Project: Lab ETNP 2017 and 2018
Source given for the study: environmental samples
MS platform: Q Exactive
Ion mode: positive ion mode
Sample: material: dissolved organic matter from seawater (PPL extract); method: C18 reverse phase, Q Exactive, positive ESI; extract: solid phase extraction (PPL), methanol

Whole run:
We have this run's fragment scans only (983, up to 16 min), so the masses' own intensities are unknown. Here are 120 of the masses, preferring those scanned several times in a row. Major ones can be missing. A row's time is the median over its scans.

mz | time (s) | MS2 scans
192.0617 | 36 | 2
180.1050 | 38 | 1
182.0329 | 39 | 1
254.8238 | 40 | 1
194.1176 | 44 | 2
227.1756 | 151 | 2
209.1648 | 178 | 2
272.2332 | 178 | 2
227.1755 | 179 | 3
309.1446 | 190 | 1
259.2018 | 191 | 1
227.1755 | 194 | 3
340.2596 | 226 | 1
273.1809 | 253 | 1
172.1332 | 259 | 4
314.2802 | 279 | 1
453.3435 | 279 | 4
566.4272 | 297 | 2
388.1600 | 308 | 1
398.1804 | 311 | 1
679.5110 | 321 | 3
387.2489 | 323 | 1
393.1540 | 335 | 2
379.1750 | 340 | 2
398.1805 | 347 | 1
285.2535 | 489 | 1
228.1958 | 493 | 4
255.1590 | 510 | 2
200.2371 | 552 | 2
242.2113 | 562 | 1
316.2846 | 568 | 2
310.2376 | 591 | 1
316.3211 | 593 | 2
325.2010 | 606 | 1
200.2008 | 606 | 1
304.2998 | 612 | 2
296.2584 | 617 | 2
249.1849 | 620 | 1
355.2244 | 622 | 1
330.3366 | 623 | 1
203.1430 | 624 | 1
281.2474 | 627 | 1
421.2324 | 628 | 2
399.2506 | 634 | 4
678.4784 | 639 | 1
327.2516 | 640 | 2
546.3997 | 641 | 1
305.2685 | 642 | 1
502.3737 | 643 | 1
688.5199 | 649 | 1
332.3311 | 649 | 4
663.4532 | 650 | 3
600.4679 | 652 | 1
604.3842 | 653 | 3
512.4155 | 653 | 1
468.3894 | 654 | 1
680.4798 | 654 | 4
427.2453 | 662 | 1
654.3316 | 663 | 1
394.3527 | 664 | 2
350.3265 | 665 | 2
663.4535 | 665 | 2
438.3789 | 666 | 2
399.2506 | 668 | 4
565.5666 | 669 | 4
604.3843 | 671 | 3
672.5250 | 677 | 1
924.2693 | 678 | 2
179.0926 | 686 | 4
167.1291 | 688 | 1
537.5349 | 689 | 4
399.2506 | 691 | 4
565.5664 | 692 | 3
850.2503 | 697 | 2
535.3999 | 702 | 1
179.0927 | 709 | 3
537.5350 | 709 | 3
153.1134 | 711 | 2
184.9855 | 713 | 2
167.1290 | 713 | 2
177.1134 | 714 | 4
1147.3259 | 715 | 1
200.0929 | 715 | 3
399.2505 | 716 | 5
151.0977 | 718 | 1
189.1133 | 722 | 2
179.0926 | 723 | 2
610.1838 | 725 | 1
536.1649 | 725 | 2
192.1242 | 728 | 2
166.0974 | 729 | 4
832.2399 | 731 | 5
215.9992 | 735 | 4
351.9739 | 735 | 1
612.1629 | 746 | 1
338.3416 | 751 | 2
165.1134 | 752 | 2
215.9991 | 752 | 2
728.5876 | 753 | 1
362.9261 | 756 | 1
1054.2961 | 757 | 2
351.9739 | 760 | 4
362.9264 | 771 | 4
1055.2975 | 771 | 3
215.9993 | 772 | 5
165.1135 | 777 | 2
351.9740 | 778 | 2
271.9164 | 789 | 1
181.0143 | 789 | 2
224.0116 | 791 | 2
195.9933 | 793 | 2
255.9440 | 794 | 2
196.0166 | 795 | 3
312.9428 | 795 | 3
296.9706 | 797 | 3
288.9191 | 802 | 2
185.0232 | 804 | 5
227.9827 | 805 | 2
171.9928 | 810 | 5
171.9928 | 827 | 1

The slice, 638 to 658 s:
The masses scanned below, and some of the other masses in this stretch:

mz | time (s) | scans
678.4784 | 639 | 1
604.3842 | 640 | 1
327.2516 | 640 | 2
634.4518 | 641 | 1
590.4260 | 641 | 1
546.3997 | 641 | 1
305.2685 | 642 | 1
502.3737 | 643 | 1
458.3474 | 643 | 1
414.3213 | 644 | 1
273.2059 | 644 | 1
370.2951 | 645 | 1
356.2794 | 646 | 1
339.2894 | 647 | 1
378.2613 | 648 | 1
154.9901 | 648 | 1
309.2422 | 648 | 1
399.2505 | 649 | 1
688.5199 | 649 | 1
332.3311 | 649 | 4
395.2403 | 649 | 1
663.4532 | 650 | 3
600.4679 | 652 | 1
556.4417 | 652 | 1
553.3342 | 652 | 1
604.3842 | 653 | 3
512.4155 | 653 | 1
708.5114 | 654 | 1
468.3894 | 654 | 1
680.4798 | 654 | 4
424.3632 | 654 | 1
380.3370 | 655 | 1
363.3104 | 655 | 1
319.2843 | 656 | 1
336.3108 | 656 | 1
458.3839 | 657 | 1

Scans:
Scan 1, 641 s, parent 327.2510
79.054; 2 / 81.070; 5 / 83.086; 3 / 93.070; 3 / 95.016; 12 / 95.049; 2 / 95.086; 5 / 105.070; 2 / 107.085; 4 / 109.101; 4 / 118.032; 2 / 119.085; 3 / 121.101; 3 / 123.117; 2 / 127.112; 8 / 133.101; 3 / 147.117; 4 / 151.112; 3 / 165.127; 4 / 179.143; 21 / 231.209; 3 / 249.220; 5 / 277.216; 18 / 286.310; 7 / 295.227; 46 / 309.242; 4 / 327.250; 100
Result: Ion formula C17H36NaO4+; adduct and structure open. Another ion of the same compound would help confirm this.

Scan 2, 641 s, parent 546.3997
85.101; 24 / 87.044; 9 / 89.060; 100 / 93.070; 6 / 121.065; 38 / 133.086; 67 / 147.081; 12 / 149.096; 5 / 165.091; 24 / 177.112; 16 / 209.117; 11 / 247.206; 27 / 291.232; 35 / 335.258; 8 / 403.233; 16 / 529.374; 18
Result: Tentatively CCCCCCCCCc1ccc(OCCOCCOCCOCCOCCOCCOCCO)cc1 or a related isomer (C29H52O8, [M+NH4]+). (p = 0.52). Class: Benzene and substituted derivatives.
Peak formulas, by exact mass: 529.374 = C29H53O8+; 403.233 = C20H35O8+; 291.232 = C19H31O2+; 247.206 = C17H27O+; 209.117 = C12H17O3+; 165.091 = C10H13O2+; 149.096 = C10H13O+; 147.081 = C10H11O+; 121.065 = C8H9O+; 93.070 = C7H9+; 87.044 = C4H7O2+; 85.101 = C6H13+
Ranked candidates for C29H52O8 [M+NH4]+: 22% CCCCCCCCCc1ccc(OCCOCCOCCOCCOCCOCCOCCO)cc1; 18% CCCCCCC(C)(C)c1ccc(OCCOCCOCCOCCOCCOCCOCCO)cc1; 60% something else

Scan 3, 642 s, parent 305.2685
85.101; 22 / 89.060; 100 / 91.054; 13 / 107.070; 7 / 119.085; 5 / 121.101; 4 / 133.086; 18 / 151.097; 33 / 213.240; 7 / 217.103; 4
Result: Tentatively 2-[2-(2-undecoxyethoxy)ethoxy]ethanol, CCCCCCCCCCCOCCOCCOCCO or a related isomer (C17H36O4, [M+H]+). (p = 0.70). Class: Organooxygen compounds.
Peak formulas, by exact mass: 151.097 = C6H15O4+; 121.101 = C9H13+; 119.085 = C9H11+; 107.070 = C4H11O3+; 91.054 = C7H7+; 85.101 = C6H13+

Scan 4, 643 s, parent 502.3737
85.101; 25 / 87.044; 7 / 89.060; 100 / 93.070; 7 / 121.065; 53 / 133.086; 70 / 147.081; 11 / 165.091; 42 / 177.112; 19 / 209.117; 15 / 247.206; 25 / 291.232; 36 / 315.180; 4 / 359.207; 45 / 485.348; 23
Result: Likely formula C27H48O7 ([M+NH4]+, ion C27H52NO7+). (p = 1.00). Class: Benzene and substituted derivatives.
Peak formulas, by exact mass: 485.348 = C27H49O7+; 359.207 = C18H31O7+; 315.180 = C16H27O6+; 247.206 = C17H27O+; 209.117 = C12H17O3+; 165.091 = C10H13O2+; 147.081 = C10H11O+; 121.065 = C8H9O+; 93.070 = C7H9+; 87.044 = C4H7O2+; 85.101 = C6H13+
Ranked candidates for C27H48O7 [M+NH4]+: 21% CCCCCCC(C)(C)c1ccc(OCCOCCOCCOCCOCCOCCO)cc1; 14% CCCCCCCCCc1ccc(OCCOCCOCCOCCOCCOCCO)cc1; 65% something else

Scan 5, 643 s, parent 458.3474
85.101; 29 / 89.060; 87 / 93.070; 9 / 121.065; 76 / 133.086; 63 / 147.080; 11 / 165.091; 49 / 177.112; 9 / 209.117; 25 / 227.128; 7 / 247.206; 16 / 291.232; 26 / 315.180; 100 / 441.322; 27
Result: Likely formula C25H44O6 ([M+NH4]+, ion C25H48NO6+). (p = 1.00). Class: Benzene and substituted derivatives.
Peak formulas, by exact mass: 441.322 = C25H45O6+; 315.180 = C16H27O6+; 247.206 = C17H27O+; 227.128 = C12H19O4+; 209.117 = C12H17O3+; 165.091 = C10H13O2+; 147.080 = C10H11O+; 121.065 = C8H9O+; 93.070 = C7H9+; 85.101 = C6H13+
Ranked candidates for C25H44O6 [M+NH4]+: 28% CCCCCCC(C)(C)c1ccc(OCCOCCOCCOCCOCCO)cc1; 14% CCCCCCCCCc1ccc(OCCOCCOCCOCCOCCO)cc1; 58% something else

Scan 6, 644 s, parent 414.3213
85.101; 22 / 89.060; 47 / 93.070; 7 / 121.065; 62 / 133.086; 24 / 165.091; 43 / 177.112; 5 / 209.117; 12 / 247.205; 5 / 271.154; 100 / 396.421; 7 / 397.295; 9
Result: Likely formula C23H40O5 ([M+NH4]+, ion C23H44NO5+). (p = 1.00).
Peak formulas, by exact mass: 397.295 = C23H41O5+; 271.154 = C14H23O5+; 209.117 = C12H17O3+; 165.091 = C10H13O2+; 121.065 = C8H9O+; 93.070 = C7H9+; 85.101 = C6H13+

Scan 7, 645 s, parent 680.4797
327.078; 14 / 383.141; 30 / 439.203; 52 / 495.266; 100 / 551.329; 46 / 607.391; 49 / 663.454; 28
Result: Likely Tris(2,4-di-tert-butylphenyl)phosphate, CC(C)(C)c1ccc(OP(=O)(Oc2ccc(C(C)(C)C)cc2C(C)(C)C)Oc2ccc(C(C)(C)C)cc2C(C)(C)C)c(C(C)(C)C)c1 (C42H63O4P, [M+NH4]+). (p = 0.84).
Peak formulas, by exact mass: 663.454 = C42H64O4P+; 607.391 = C38H56O4P+; 551.329 = C34H48O4P+; 495.266 = C30H40O4P+; 439.203 = C26H32O4P+; 383.141 = C22H24O4P+; 327.078 = C18H16O4P+
Ranked candidates for C42H63O4P [M+NH4]+: 84% Tris(2,4-di-tert-butylphenyl)phosphate, CC(C)(C)c1ccc(OP(=O)(Oc2ccc(C(C)(C)C)cc2C(C)(C)C)Oc2ccc(C(C)(C)C)cc2C(C)(C)C)c(C(C)(C)C)c1; 16% something else

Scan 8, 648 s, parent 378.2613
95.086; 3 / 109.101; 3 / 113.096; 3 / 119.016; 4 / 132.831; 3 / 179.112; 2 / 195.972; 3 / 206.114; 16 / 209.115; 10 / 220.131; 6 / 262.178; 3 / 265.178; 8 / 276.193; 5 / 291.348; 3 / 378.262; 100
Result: Tentative composition C20H37NNaO4+. (p = 0.54).
Peak formulas, by exact mass: 378.262 = C20H37NNaO4+ precursor; 276.193 = C15H27NNaO2+; 265.178 = C14H26NaO3+; 262.178 = C14H25NNaO2+; 220.131 = C11H19NNaO2+; 209.115 = C10H18NaO3+; 206.114 = C10H17NNaO2+; 113.096 = C7H13O+; 109.101 = C8H13+; 95.086 = C7H11+

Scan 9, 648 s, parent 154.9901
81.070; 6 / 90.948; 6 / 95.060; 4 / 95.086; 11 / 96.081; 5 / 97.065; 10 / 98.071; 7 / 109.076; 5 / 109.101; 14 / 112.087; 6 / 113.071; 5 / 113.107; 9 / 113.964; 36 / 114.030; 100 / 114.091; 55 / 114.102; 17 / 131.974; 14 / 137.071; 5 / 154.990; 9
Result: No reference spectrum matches. No confident formula.

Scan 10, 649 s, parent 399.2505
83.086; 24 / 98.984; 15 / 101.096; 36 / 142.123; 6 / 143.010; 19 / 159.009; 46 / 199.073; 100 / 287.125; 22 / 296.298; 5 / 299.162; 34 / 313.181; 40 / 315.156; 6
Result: Likely Tri(butoxyethyl)phosphate, CCCCOCCOP(=O)(OCCOCCCC)OCCOCCCC (C18H39O7P, [M+H]+). (p = 0.90).
Peak formulas, by exact mass: 315.156 = C12H28O7P+; 299.162 = C12H28O6P+ (piece *OP(=O)(OCCOCCCC)OCCOCCCC); 287.125 = C10H24O7P+; 199.073 = C6H16O5P+; 143.010 = C2H8O5P+; 101.096 = C6H13O+ (piece *CCOCCCC); 98.984 = H4O4P+; 83.086 = C6H11+
Ranked candidates for C18H39O7P [M+H]+: 90% Tri(butoxyethyl)phosphate, CCCCOCCOP(=O)(OCCOCCCC)OCCOCCCC; 10% something else

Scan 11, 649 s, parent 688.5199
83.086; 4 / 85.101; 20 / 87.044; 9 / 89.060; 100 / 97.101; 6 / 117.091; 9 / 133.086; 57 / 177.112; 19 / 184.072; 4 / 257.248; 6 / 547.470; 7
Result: Tentatively CCCCCCCCCCCCOCCOCCOCCOCCOCCOCCOCCOCCOCCOCCOCCO or a related isomer (C34H70O12, [M+NH4]+). (p = 0.50). Class: Organooxygen compounds.
Peak formulas, by exact mass: 257.248 = C16H33O2+; 177.112 = C8H17O4+; 133.086 = C6H13O3+; 117.091 = C6H13O2+; 97.101 = C7H13+; 89.060 = C4H9O2+; 87.044 = C4H7O2+; 85.101 = C6H13+; 83.086 = C6H11+

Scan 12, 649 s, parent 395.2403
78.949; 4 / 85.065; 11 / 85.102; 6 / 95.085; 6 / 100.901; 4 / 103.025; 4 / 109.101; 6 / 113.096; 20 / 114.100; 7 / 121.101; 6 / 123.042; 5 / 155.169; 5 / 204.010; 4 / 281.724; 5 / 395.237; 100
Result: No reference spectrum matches. No confident formula. Fragments with one fitting formula: 121.101 C9H13+, 113.096 C7H13O+, 109.101 C8H13+, 85.102 C6H13+, 85.065 C5H9O+.

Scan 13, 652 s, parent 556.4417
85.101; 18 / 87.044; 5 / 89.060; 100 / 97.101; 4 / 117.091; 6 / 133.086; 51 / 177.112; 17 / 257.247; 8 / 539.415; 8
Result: Tentatively Octaethylene glycol monododecyl ether, CCCCCCCCCCCCOCCOCCOCCOCCOCCOCCOCCOCCO or a related isomer (C28H58O9, [M+NH4]+). (p = 0.58). Class: Organooxygen compounds.
Peak formulas, by exact mass: 539.415 = C28H59O9+; 257.247 = C16H33O2+; 177.112 = C8H17O4+; 133.086 = C6H13O3+; 117.091 = C6H13O2+; 97.101 = C7H13+; 89.060 = C4H9O2+; 87.044 = C4H7O2+; 85.101 = C6H13+

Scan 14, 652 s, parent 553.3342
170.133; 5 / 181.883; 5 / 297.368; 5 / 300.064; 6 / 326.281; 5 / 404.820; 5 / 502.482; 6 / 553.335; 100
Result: Ion formula C28H50NaO9+; adduct and structure open. Another ion of the same compound would help confirm this.

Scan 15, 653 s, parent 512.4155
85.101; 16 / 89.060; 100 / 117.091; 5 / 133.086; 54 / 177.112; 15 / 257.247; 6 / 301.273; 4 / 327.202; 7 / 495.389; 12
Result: Likely Dodecylheptaglycol, CCCCCCCCCCCCOCCOCCOCCOCCOCCOCCOCCO or a close isomer (C26H54O8, [M+NH4]+). (p = 0.70). Class: Organooxygen compounds.
Peak formulas, by exact mass: 495.389 = C26H55O8+; 327.202 = C14H31O8+; 257.247 = C16H33O2+; 177.112 = C8H17O4+; 133.086 = C6H13O3+; 117.091 = C6H13O2+; 89.060 = C4H9O2+; 85.101 = C6H13+

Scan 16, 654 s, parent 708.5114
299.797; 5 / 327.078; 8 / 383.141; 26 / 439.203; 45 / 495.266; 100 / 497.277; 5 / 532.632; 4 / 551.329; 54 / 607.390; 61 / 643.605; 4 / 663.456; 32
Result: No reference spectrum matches. Candidate ion formulas, none certain: C44H71NO4P+, score 0.24.

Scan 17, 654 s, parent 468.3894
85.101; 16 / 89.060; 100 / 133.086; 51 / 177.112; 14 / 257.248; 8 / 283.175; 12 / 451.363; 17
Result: Likely formula C24H50O7 ([M+NH4]+, ion C24H54NO7+). (p = 0.82). Class: Organooxygen compounds.
Peak formulas, by exact mass: 451.363 = C24H51O7+; 283.175 = C12H27O7+; 257.248 = C16H33O2+; 85.101 = C6H13+
Ranked candidates for C24H50O7 [M+NH4]+: 38% Hexaethylene glycol monododecyl ether, CCCCCCCCCCCCOCCOCCOCCOCCOCCOCCO; 5% CCCCCCCCCCC(C)OCCOCCOCCOCCOCCOCCO (in silico); 57% something else

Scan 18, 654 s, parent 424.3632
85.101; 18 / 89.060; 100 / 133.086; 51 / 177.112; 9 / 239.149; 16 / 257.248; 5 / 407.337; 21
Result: Likely Laureth-5, CCCCCCCCCCCCOCCOCCOCCOCCOCCO or a close isomer (C22H46O6, [M+NH4]+). (p = 0.82).
Peak formulas, by exact mass: 407.337 = C22H47O6+; 239.149 = C10H23O6+; 85.101 = C6H13+

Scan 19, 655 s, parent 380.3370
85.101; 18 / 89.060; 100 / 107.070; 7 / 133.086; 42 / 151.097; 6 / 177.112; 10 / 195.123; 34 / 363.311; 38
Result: Likely 3,6,9,12-Tetraoxatetracosan-1-ol, CCCCCCCCCCCCOCCOCCOCCOCCO or a close isomer (C20H42O5, [M+NH4]+). (p = 0.83). Class: Organooxygen compounds.
Peak formulas, by exact mass: 363.311 = C20H43O5+; 195.123 = C8H19O5+; 151.097 = C6H15O4+; 107.070 = C4H11O3+; 85.101 = C6H13+

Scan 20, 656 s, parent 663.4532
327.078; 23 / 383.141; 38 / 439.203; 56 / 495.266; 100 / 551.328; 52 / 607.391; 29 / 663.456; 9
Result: Elutes with scan 7, and together they fit one molecule, C42H63O4P, as [M+NH4]+ there and [M+H]+ here. C42H63O4P, seen as [M+H]+. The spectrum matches Tris(2,4-di-tert-butylphenyl)phosphate, CC(C)(C)c1ccc(OP(=O)(Oc2ccc(C(C)(C)C)cc2C(C)(C)C)Oc2ccc(C(C)(C)C)cc2C(C)(C)C)c(C(C)(C)C)c1 (MSI level 2).
Peak formulas, by exact mass: 663.456 = C42H64O4P+ precursor; 607.391 = C38H56O4P+; 551.328 = C34H48O4P+; 495.266 = C30H40O4P+; 439.203 = C26H32O4P+; 383.141 = C22H24O4P+

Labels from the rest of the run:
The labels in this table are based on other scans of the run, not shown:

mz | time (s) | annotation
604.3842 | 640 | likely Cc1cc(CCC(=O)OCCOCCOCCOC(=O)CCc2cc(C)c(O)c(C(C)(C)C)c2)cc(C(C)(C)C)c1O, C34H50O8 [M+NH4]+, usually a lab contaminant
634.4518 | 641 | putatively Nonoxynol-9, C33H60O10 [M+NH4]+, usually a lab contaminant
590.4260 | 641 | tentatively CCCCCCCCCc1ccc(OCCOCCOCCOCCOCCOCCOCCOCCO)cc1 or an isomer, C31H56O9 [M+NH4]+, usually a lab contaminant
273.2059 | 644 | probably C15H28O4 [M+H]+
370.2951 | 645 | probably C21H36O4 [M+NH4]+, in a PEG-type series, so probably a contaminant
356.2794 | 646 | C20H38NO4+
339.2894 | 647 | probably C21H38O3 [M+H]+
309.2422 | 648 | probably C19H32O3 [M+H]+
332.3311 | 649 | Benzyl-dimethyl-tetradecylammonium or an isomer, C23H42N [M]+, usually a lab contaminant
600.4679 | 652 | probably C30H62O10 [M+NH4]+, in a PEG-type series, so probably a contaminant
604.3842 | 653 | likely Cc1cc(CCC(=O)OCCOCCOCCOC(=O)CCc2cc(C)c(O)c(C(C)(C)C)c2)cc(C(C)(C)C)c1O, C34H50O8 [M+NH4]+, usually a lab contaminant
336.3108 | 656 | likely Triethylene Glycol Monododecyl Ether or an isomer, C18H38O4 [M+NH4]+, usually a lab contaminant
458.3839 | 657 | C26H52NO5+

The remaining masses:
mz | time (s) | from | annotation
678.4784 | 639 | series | likely an ethoxylated polymer, one of a series 44.026 Da apart in neutral mass
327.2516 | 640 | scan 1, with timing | probably [M+Na]+ of the molecule that gives 305.2685 (tentatively 2-[2-(2-undecoxyethoxy)ethoxy]ethanol or an isomer), usually a lab contaminant
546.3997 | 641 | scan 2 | tentatively CCCCCCCCCc1ccc(OCCOCCOCCOCCOCCOCCOCCO)cc1 or an isomer, C29H52O8 [M+NH4]+, usually a lab contaminant
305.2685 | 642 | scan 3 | tentatively 2-[2-(2-undecoxyethoxy)ethoxy]ethanol or an isomer, C17H36O4 [M+H]+, usually a lab contaminant
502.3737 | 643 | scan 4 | probably C27H48O7 [M+NH4]+, in a PEG-type series, so probably a contaminant
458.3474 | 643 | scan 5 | probably C25H44O6 [M+NH4]+, in a PEG-type series, so probably a contaminant
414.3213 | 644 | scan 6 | probably C23H40O5 [M+NH4]+, in a PEG-type series, so probably a contaminant
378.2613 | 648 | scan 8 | tentatively C20H37NNaO4+
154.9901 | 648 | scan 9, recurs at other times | no label (perhaps background, or a peak's tail)
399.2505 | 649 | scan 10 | likely Tri(butoxyethyl)phosphate, C18H39O7P [M+H]+, usually a lab contaminant
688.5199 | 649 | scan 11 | tentatively CCCCCCCCCCCCOCCOCCOCCOCCOCCOCCOCCOCCOCCOCCOCCO or an isomer, C34H70O12 [M+NH4]+, usually a lab contaminant
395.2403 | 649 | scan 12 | no label
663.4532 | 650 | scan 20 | putatively Tris(2,4-di-tert-butylphenyl)phosphate, C42H63O4P [M+H]+, usually a lab contaminant
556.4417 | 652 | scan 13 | tentatively Octaethylene glycol monododecyl ether or an isomer, C28H58O9 [M+NH4]+, usually a lab contaminant
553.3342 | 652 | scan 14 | probably C28H50NaO9+
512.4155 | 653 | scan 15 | likely Dodecylheptaglycol or an isomer, C26H54O8 [M+NH4]+, usually a lab contaminant
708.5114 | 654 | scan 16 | no label
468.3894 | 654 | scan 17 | probably C24H50O7 [M+NH4]+, in a PEG-type series, so probably a contaminant
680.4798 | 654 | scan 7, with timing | probably [M+NH4]+ of the molecule that gives 663.4532 (putatively Tris(2,4-di-tert-butylphenyl)phosphate), usually a lab contaminant
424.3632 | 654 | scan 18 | likely Laureth-5 or an isomer, C22H46O6 [M+NH4]+, usually a lab contaminant
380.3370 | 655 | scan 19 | likely 3,6,9,12-Tetraoxatetracosan-1-ol or an isomer, C20H42O5 [M+NH4]+, usually a lab contaminant
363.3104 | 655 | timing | probably [M+H]+ of the molecule that gives 380.3370 (likely 3,6,9,12-Tetraoxatetracosan-1-ol or an isomer), usually a lab contaminant
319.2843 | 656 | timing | probably [M+H]+ of the molecule that gives 336.3108 (likely Triethylene Glycol Monododecyl Ether or an isomer), usually a lab contaminant

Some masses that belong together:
- At 642 s, 2 masses probably come from one molecule, tentatively 2-[2-(2-undecoxyethoxy)ethoxy]ethanol or an isomer (C17H36O4), usually a lab contaminant: 305.2685 [M+H]+ and 327.2516 [M+Na]+.
- At 650 s, 2 masses probably come from one molecule, putatively Tris(2,4-di-tert-butylphenyl)phosphate (C42H63O4P), usually a lab contaminant: 663.4532 [M+H]+ and 680.4798 [M+NH4]+.
- At 655 s, 2 masses probably come from one molecule, likely 3,6,9,12-Tetraoxatetracosan-1-ol or an isomer (C20H42O5), usually a lab contaminant: 380.3370 [M+NH4]+ and 363.3104 [M+H]+.
- At 656 s, 2 masses probably come from one molecule, likely Triethylene Glycol Monododecyl Ether or an isomer (C18H38O4), usually a lab contaminant: 336.3108 [M+NH4]+ and 319.2843 [M+H]+.